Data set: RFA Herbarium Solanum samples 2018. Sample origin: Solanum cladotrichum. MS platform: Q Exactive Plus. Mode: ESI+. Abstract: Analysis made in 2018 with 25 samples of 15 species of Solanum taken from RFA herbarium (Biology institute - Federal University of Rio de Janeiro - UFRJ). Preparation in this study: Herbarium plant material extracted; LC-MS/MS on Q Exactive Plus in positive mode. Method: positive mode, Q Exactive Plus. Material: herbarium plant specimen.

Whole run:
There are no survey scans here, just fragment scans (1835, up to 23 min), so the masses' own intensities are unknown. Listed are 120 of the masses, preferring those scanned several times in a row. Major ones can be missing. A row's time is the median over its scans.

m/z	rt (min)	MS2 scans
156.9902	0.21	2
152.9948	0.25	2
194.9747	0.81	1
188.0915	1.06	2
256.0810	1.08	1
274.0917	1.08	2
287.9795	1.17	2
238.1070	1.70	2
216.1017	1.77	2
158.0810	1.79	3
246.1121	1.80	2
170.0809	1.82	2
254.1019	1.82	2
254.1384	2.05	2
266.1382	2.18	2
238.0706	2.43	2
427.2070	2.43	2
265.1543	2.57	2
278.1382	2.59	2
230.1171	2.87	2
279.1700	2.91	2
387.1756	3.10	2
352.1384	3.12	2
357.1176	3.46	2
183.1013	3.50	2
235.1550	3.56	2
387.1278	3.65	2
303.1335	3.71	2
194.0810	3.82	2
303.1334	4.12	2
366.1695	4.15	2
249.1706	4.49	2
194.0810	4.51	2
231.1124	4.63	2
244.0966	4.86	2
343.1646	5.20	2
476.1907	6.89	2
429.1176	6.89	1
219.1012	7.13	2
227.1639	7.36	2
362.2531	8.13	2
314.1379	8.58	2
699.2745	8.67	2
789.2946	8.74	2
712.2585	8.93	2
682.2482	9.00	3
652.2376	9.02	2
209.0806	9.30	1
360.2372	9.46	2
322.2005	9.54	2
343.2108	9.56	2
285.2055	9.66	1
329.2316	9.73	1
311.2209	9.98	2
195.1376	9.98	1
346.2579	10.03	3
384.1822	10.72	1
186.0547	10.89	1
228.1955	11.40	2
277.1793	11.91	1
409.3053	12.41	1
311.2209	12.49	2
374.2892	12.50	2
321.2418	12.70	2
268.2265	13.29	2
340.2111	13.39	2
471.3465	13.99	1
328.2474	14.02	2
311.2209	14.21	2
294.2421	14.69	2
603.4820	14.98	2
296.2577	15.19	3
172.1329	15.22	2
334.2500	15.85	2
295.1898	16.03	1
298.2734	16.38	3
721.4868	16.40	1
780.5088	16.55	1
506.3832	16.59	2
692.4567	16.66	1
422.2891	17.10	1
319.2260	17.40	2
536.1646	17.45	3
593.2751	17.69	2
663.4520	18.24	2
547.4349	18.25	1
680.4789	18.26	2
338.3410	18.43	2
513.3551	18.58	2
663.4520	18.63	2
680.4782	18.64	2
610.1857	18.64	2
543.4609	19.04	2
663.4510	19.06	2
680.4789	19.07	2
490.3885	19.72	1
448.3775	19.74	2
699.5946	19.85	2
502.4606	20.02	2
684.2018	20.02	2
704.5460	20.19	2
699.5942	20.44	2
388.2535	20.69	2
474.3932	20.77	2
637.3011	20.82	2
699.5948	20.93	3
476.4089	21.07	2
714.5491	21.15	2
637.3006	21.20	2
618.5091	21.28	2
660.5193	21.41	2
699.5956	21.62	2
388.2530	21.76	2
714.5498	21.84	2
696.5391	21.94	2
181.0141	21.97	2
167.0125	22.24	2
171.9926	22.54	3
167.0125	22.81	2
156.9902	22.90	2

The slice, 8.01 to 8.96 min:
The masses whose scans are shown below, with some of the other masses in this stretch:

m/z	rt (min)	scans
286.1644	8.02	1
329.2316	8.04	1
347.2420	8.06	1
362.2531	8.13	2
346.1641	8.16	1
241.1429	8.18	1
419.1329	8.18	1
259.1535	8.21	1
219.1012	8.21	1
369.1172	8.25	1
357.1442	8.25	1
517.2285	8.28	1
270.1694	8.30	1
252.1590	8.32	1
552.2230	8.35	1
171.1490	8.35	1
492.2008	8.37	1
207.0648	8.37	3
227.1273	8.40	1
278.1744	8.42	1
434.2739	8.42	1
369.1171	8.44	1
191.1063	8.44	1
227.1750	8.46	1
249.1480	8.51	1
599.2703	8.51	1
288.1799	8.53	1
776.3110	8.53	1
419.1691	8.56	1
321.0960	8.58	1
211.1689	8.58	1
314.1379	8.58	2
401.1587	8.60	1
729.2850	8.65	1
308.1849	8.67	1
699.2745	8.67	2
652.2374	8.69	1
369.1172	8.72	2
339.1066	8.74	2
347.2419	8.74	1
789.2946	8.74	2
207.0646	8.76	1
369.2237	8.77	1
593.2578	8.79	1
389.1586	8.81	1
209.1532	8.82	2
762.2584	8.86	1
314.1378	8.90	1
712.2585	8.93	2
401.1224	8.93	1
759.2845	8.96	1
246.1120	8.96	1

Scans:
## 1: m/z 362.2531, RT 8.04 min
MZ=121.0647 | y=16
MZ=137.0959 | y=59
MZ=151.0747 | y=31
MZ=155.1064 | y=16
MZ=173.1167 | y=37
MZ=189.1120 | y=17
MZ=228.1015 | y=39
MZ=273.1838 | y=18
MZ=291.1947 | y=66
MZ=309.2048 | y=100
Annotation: Ion C18H36NO6+, likely [M+NH4]+ of C18H32O6; structure open. Confidence 0.94.

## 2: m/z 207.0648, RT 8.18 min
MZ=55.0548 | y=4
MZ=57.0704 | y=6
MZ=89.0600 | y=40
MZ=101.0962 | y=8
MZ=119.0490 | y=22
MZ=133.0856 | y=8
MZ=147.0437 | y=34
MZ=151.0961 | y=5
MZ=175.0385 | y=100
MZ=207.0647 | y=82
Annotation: The ion is C11H11O4+. Confidence 1.00. Likely class: Cinnamic acids and derivatives.

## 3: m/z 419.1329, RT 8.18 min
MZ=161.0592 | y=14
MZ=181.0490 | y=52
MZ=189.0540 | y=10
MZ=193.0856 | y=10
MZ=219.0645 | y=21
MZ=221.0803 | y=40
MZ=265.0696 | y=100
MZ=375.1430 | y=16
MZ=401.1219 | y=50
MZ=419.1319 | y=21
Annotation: Ion C21H23O9+, likely [M+H]+ of C21H22O9; structure open. Confidence 0.91.

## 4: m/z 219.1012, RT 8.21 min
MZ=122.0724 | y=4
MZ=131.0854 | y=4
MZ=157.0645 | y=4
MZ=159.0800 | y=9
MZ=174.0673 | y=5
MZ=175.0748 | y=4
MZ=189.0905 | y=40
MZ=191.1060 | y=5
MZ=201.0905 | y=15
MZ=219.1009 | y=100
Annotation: The ion is C13H15O3+. Confidence 1.00.

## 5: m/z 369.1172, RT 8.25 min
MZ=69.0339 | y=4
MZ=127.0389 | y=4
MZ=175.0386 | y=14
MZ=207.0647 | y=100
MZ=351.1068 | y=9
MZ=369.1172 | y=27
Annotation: The ion is C17H21O9+. Confidence 1.00. Likely class: Cinnamic acids and derivatives.

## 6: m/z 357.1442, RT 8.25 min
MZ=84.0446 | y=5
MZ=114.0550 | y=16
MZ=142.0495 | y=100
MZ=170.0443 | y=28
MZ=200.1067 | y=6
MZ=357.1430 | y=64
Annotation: Small ions: 170.0443 C7H8NO4+, 142.0495 C6H8NO3+, 114.0550 C5H8NO2+. Tentative formulas, best first: C19H21N2O5+, score 0.85. Top candidate: [M+H]+ of C19H20N2O5.

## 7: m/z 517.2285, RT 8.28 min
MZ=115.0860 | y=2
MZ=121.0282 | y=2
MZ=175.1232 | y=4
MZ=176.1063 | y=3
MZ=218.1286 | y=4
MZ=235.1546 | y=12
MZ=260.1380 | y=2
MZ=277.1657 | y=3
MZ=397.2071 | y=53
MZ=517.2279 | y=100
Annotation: Best ion formula, uncertain: C25H33N4O8+. Confidence 0.56.

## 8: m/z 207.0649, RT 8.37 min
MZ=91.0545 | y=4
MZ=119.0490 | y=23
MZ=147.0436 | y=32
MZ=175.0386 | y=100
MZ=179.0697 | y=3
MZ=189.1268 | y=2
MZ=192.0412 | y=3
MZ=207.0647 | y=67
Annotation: The ion is C11H11O4+. Confidence 1.00. Likely class: Cinnamic acids and derivatives. May be an in-source fragment.

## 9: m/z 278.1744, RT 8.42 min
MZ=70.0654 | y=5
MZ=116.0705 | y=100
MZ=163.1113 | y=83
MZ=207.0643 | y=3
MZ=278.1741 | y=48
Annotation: Ion C16H24NO3+, likely [M+H]+ of C16H23NO3; structure open. Confidence 0.90. Likely class: Carboxylic acids and derivatives.

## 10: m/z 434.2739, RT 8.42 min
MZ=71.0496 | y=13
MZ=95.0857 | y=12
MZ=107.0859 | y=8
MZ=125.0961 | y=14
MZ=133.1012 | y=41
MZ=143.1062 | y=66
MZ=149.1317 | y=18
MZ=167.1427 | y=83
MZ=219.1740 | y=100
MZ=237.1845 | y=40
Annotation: Ion C21H40NO8+, likely [M+NH4]+ of C21H36O8; structure open. Confidence 0.97.

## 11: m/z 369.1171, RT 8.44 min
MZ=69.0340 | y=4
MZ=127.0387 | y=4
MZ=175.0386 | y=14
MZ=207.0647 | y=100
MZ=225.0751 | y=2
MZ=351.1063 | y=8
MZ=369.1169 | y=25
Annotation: The ion is C17H21O9+. Confidence 1.00. Likely class: Cinnamic acids and derivatives.

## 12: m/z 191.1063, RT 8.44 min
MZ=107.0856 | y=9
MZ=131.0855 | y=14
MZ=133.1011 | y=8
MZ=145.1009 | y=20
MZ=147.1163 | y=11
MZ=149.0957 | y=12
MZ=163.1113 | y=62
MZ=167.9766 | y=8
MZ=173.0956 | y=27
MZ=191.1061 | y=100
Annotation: The ion is C12H15O2+. Confidence 1.00.

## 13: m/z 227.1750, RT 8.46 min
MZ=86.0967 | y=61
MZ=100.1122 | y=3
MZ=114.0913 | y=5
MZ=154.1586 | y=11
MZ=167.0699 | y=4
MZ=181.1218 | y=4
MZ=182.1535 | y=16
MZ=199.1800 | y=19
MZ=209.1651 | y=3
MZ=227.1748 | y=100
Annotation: The ion is C12H23N2O2+. Confidence 1.00. Likely class: Carboxylic acids and derivatives.

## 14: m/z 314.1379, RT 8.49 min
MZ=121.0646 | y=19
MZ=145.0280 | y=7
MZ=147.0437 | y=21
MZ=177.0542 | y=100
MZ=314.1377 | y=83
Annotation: The ion is C18H20NO4+. Confidence 1.00. Likely class: Phenols.

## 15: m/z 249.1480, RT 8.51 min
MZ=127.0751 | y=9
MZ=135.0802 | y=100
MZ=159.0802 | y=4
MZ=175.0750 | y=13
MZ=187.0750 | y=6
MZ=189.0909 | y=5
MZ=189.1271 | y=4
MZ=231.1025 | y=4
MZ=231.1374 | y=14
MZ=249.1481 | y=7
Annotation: The ion is C15H21O3+. Confidence 1.00.

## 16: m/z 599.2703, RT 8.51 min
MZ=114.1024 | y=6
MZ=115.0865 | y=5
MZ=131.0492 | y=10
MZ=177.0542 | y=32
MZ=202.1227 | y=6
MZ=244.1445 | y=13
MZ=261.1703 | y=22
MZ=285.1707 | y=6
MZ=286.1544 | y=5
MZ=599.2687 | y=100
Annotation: Small ions: 115.0865 C5H11N2O+, 114.1024 C5H12N3+. Tentative formulas, best first: C30H39N4O9+, score 0.12.

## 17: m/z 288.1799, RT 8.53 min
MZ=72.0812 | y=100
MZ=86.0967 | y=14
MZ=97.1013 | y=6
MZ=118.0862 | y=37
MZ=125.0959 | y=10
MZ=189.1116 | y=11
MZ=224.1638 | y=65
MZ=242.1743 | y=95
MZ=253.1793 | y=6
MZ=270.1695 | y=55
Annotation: Ion C14H26NO5+, likely [M+H]+ of C14H25NO5; structure open. Confidence 0.99. Likely class: Carboxylic acids and derivatives.
Possible structures for C14H25NO5 [M+H]+ (probability):
  CC(C)C(NC(=O)CCCCCCCC(=O)O)C(=O)O (in silico) (19%)
  other (81%)

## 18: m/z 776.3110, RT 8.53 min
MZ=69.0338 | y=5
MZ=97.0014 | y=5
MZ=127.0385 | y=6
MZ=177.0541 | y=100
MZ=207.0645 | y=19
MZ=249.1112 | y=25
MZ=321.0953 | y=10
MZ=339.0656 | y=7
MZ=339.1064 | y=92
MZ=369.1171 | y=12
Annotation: Ion C38H50NO16+, likely [M+NH4]+ of C38H46O16; structure open. Confidence 0.74.
Possible structures for C38H46O16 [M+NH4]+ (probability):
  COc1cc(C=CC(=O)OCC2OC(OCC3C(Cc4cc(OC)c(O)c(OC)c4)COC3c3cc(OC)c(O)c(OC)c3)C(O)C(O)C2O)ccc1O (10%)
  Rhusemialin B, COc1cc(C=CC(=O)OCC2OC(Oc3c(OC)cc4c(c3OC)C(c3cc(OC)c(O)c(OC)c3)C(CO)C(CO)C4)C(O)C(O)C2O)ccc1O (4%)
  other (86%)

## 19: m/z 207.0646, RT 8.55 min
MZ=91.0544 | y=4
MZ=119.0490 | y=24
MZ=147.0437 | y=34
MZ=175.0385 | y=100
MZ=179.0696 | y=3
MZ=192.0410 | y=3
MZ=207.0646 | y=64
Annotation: The ion is C11H11O4+. Confidence 1.00. Likely class: Cinnamic acids and derivatives.

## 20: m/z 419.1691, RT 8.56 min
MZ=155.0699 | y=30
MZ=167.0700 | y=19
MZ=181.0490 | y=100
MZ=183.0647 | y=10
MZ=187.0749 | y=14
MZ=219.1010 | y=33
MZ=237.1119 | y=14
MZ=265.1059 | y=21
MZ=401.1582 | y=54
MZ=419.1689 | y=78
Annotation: Ion C22H27O8+, likely [M+H]+ of C22H26O8; structure open. Confidence 0.94.
Possible structures for C22H26O8 [M+H]+ (probability):
  syringaresinol, COc1cc(C2OCC3C(c4cc(OC)c(O)c(OC)c4)OCC23)cc(OC)c1O (11%)
  COc1cc(C(=O)C2COC(c3cc(OC)c(O)c(OC)c3)C2C)cc(OC)c1O (in silico) (5%)
  other (84%)

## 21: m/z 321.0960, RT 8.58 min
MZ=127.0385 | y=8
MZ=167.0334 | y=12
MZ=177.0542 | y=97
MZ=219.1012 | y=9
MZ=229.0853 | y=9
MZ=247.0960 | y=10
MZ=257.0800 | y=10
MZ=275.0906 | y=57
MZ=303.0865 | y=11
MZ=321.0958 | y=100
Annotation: Ion C16H17O7+, likely [M+H]+ of C16H16O7; structure open. Confidence 0.82.

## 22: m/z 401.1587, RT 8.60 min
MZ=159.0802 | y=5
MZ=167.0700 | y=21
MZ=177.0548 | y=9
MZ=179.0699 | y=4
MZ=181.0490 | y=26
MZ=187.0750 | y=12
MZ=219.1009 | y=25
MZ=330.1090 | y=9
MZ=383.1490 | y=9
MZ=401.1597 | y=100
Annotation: Elutes with scan 20, and the two masses fit one molecule, C22H26O8, as [M+H]+ there and [M+H-H2O]+ here. The ion is then C22H25O7+.

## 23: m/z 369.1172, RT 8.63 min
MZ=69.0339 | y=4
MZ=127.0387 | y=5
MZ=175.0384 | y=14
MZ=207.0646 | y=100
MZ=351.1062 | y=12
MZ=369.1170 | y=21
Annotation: The ion is C17H21O9+. Confidence 1.00. Likely class: Cinnamic acids and derivatives.

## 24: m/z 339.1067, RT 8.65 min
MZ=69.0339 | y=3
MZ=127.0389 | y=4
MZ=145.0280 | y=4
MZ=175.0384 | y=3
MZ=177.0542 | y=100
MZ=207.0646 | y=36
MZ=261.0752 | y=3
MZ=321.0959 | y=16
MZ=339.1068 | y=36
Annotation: The ion is C16H19O8+. Confidence 1.00.

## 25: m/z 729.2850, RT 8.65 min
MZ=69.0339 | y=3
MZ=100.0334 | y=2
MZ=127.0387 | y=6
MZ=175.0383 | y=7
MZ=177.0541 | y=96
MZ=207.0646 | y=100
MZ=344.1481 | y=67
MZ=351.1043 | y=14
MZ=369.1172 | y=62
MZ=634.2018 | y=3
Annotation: Ion C36H45N2O14+, likely [M+NH4]+ of C36H41NO14; structure open. Confidence 0.72.
Possible structures for C36H41NO14 [M+NH4]+ (probability):
  C=CC1C(OC2OC(CO)C(O)C(O)C2OC(=O)C=Cc2cc(OC)c(O)c(OC)c2)OC=C2C(=O)N3CCc4cc(O)c(OC)cc4C3CC21 (22%)
  C=CC1C(OC2OC(CO)C(O)C(O)C2OC(=O)C=Cc2cc(OC)c(O)c(OC)c2)OC=C2C(=O)N3CCc4cc(OC)c(O)cc4C3CC21 (6%)
  other (72%)

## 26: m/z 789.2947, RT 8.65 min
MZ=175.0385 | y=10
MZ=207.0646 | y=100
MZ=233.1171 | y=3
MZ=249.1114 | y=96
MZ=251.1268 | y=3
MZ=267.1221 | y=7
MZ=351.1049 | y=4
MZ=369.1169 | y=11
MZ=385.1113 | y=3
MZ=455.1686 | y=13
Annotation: Ion C39H49O17+, likely [M+H]+ of C39H48O17; structure open. Confidence 1.00. Likely class: Lignan glycosides.
Possible structures for C39H48O17 [M+H]+ (probability):
  COc1cc(C=CC(=O)OCC2OC(OCC3C(CO)Cc4cc(OC)c(O)c(OC)c4C3c3cc(OC)c(O)c(OC)c3)C(O)C(O)C2O)cc(OC)c1O (48%)
  COc1cc(C=CC(=O)OCC2OC(OCC3C(Cc4cc(OC)c(O)c(OC)c4)COC3c3cc(OC)c(O)c(OC)c3)C(O)C(O)C2O)cc(OC)c1O (6%)
  COc1cc(C=CC(=O)OCC2OC(OCC3C(OC)Cc4cc(OC)c(O)c(OC)c4C3c3cc(OC)c(O)c(OC)c3)C(O)C(O)C2O)cc(OC)c1O (6%)
  other (40%)

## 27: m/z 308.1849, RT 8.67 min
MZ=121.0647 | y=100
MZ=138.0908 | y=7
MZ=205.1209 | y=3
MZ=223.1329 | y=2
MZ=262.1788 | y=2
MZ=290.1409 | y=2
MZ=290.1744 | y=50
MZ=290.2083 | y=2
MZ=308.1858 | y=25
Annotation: Ion C17H26NO4+, likely [M+H]+ of C17H25NO4; structure open. Confidence 0.98.
Possible structures for C17H25NO4 [M+H]+ (probability):
  O=C(O)CCCCCCCC(=O)NCCc1ccc(O)cc1 (in silico) (16%)
  other (84%)

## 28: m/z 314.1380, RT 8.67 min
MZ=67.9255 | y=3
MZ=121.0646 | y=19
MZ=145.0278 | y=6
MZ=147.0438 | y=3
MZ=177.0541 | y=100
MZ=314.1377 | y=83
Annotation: The ion is C18H20NO4+. Confidence 1.00. Likely class: Phenols.

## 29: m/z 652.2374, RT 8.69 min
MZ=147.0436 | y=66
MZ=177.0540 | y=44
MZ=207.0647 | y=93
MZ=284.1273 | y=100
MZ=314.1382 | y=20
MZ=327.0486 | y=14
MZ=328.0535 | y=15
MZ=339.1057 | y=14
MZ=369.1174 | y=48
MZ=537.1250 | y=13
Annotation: Unassigned.

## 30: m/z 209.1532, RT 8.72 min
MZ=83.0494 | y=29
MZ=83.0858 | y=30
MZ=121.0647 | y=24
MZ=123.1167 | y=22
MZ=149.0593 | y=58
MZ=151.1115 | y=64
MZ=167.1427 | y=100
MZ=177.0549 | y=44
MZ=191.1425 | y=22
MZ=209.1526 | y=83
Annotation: Ion C13H21O2+, likely [M+H]+ of C13H20O2; structure open. Confidence 0.97.
Possible structures for C13H20O2 [M+H]+ (probability):
  CC(=O)C=CC12OC1(C)CCCC2(C)C (19%)
  3,3,5-trimethyl-4-[(E)-3-oxobut-1-enyl]cyclohexan-1-one, CC(=O)C=CC1C(C)CC(=O)CC1(C)C (6%)
  other (75%)

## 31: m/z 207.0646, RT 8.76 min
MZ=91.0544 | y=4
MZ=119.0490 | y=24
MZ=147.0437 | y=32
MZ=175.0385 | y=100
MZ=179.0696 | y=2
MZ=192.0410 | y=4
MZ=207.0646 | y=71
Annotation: The ion is C11H11O4+. Confidence 1.00. Likely class: Cinnamic acids and derivatives. May be an in-source fragment.

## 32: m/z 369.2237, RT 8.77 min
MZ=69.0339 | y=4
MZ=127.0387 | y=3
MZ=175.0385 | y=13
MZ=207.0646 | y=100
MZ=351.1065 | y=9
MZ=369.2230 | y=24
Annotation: The ion is C18H34NaO6+. Another ion of the same compound would help confirm this. Some main peaks are unassigned, so the spectrum may be mixed.

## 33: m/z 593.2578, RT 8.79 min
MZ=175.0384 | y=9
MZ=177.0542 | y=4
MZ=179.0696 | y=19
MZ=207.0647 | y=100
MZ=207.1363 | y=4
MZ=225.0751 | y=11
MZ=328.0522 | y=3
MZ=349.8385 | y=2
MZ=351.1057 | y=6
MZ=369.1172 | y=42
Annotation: Best ion formula, uncertain: C30H41O12+. Confidence 0.84.

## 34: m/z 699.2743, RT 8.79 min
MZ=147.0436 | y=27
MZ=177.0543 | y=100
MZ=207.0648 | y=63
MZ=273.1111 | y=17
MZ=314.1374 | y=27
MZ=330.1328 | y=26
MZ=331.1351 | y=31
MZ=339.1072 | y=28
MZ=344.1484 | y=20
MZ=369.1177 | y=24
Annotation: Ion C35H43N2O13+, likely [M+NH4]+ of C35H39NO13; structure open. Confidence 0.74.
Possible structures for C35H39NO13 [M+NH4]+ (probability):
  C=CC1C(OC2OC(CO)C(O)C(O)C2OC(=O)C=Cc2ccc(O)c(OC)c2)OC=C2C(=O)N3CCc4cc(OC)c(O)cc4C3CC21 (22%)
  C=CC1C(OC2OC(CO)C(O)C(O)C2OC(=O)C=Cc2ccc(O)c(OC)c2)OC=C2C(=O)N3CCc4cc(O)c(OC)cc4C3CC21 (8%)
  other (70%)

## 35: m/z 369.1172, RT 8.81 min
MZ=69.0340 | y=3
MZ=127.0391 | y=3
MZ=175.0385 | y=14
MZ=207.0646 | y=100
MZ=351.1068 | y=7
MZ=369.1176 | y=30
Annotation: The ion is C17H21O9+. Confidence 1.00. Likely class: Cinnamic acids and derivatives.

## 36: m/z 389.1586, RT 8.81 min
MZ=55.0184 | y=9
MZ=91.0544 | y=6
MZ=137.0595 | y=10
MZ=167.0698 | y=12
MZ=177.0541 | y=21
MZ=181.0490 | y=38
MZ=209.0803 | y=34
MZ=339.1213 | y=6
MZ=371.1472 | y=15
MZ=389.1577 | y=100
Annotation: The ion is C21H25O7+. Confidence 1.00. Likely class: Furanoid lignans.

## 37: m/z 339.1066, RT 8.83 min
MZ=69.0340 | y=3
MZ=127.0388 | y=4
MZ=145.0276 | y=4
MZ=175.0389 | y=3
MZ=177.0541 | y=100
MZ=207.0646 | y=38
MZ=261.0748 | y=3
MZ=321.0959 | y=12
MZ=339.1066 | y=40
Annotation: The ion is C16H19O8+. Confidence 1.00.

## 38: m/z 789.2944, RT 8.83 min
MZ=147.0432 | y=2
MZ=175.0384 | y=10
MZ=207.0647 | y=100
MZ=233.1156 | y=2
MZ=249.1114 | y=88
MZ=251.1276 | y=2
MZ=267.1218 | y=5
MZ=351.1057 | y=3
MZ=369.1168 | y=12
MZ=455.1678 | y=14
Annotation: Ion C39H49O17+, likely [M+H]+ of C39H48O17; structure open. Confidence 1.00. Likely class: Lignan glycosides.
Possible structures for C39H48O17 [M+H]+ (probability):
  COc1cc(C=CC(=O)OCC2OC(OCC3C(CO)Cc4cc(OC)c(O)c(OC)c4C3c3cc(OC)c(O)c(OC)c3)C(O)C(O)C2O)cc(OC)c1O (48%)
  COc1cc(C=CC(=O)OCC2OC(OCC3C(Cc4cc(OC)c(O)c(OC)c4)COC3c3cc(OC)c(O)c(OC)c3)C(O)C(O)C2O)cc(OC)c1O (6%)
  COc1cc(C=CC(=O)OCC2OC(OCC3C(OC)Cc4cc(OC)c(O)c(OC)c4C3c3cc(OC)c(O)c(OC)c3)C(O)C(O)C2O)cc(OC)c1O (6%)
  other (40%)

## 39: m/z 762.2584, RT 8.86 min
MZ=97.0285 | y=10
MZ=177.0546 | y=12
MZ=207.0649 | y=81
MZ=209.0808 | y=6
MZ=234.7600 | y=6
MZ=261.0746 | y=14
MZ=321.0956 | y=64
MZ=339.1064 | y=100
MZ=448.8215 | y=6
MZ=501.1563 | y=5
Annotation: Ion C36H44NO17+, likely [M+NH4]+ of C36H40O17; structure open. Confidence 0.74.

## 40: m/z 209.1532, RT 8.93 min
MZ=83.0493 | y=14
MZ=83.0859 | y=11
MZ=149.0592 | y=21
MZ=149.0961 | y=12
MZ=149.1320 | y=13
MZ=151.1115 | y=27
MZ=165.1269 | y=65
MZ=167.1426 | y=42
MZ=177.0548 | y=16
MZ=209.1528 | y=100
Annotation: The ion is C13H21O2+. Confidence 1.00.

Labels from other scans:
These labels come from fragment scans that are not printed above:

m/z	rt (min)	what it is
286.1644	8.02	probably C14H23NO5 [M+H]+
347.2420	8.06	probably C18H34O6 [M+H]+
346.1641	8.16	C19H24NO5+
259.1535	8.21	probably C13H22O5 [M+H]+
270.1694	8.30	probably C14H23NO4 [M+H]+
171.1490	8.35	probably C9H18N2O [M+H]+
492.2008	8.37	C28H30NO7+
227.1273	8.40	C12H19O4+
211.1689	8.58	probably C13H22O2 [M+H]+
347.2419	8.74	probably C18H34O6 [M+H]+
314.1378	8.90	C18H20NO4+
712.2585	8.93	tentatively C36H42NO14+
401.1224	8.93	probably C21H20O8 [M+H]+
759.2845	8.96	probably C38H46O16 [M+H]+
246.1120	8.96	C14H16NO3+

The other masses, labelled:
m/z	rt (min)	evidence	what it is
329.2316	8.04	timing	probably [M+H-H2O]+ of the molecule that gives 347.2420 (C18H34O6)
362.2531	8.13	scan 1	probably C18H32O6 [M+NH4]+
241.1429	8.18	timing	probably [M+H-H2O]+ of the molecule that gives 259.1535 (C13H22O5)
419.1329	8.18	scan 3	probably C21H22O9 [M+H]+
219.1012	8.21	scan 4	C13H15O3+
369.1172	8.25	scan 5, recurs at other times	C17H21O9+ (perhaps background, or a peak's tail)
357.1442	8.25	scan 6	unknown
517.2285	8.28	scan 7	tentatively C25H33N4O8+
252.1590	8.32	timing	probably [M+H-H2O]+ of the molecule that gives 270.1694 (C14H23NO4)
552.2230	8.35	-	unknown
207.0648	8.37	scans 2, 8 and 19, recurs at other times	C11H11O4+ (perhaps background, or a peak's tail)
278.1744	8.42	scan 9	probably C16H23NO3 [M+H]+
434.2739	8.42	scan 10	probably C21H36O8 [M+NH4]+
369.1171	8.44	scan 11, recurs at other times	C17H21O9+ (perhaps background, or a peak's tail)
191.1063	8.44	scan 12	C12H15O2+
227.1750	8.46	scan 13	C12H23N2O2+
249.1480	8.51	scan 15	C15H21O3+
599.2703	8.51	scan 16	unknown
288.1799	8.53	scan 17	probably C14H25NO5 [M+H]+
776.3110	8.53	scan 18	probably C38H46O16 [M+NH4]+
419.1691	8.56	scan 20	probably C22H26O8 [M+H]+
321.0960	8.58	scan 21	probably C16H16O7 [M+H]+
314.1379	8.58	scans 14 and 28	C18H20NO4+
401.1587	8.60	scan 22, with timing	probably [M+H-H2O]+ of the molecule that gives 419.1691 (C22H26O8)
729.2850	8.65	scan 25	probably C36H41NO14 [M+NH4]+
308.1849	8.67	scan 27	probably C17H25NO4 [M+H]+
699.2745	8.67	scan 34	probably C35H39NO13 [M+NH4]+
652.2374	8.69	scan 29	unknown
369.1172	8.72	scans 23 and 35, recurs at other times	C17H21O9+ (perhaps background, or a peak's tail)
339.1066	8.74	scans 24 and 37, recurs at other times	C16H19O8+ (perhaps background, or a peak's tail)
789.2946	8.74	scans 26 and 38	probably C39H48O17 [M+H]+
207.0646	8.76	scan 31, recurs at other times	C11H11O4+ (perhaps background, or a peak's tail)
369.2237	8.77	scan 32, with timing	probably [M+Na]+ of the molecule that gives 347.2419 (C18H34O6)
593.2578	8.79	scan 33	tentatively C30H41O12+
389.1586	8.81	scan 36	C21H25O7+
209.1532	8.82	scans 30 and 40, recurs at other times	probably C13H20O2 [M+H]+ (perhaps background, or a peak's tail)
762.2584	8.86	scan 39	probably C36H40O17 [M+NH4]+

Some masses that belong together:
- At 8.06 min, 2 masses probably come from one molecule, C18H34O6: 347.2420 [M+H]+ and 329.2316 [M+H-H2O]+.
- At 8.21 min, 2 masses probably come from one molecule, C13H22O5: 259.1535 [M+H]+ and 241.1429 [M+H-H2O]+.
- At 8.30 min, 2 masses probably come from one molecule, C14H23NO4: 270.1694 [M+H]+ and 252.1590 [M+H-H2O]+.
- At 8.56 min, 2 masses probably come from one molecule, C22H26O8: 419.1691 [M+H]+ and 401.1587 [M+H-H2O]+.
- At 8.74 min, 2 masses probably come from one molecule, C18H34O6: 347.2419 [M+H]+ and 369.2237 [M+Na]+.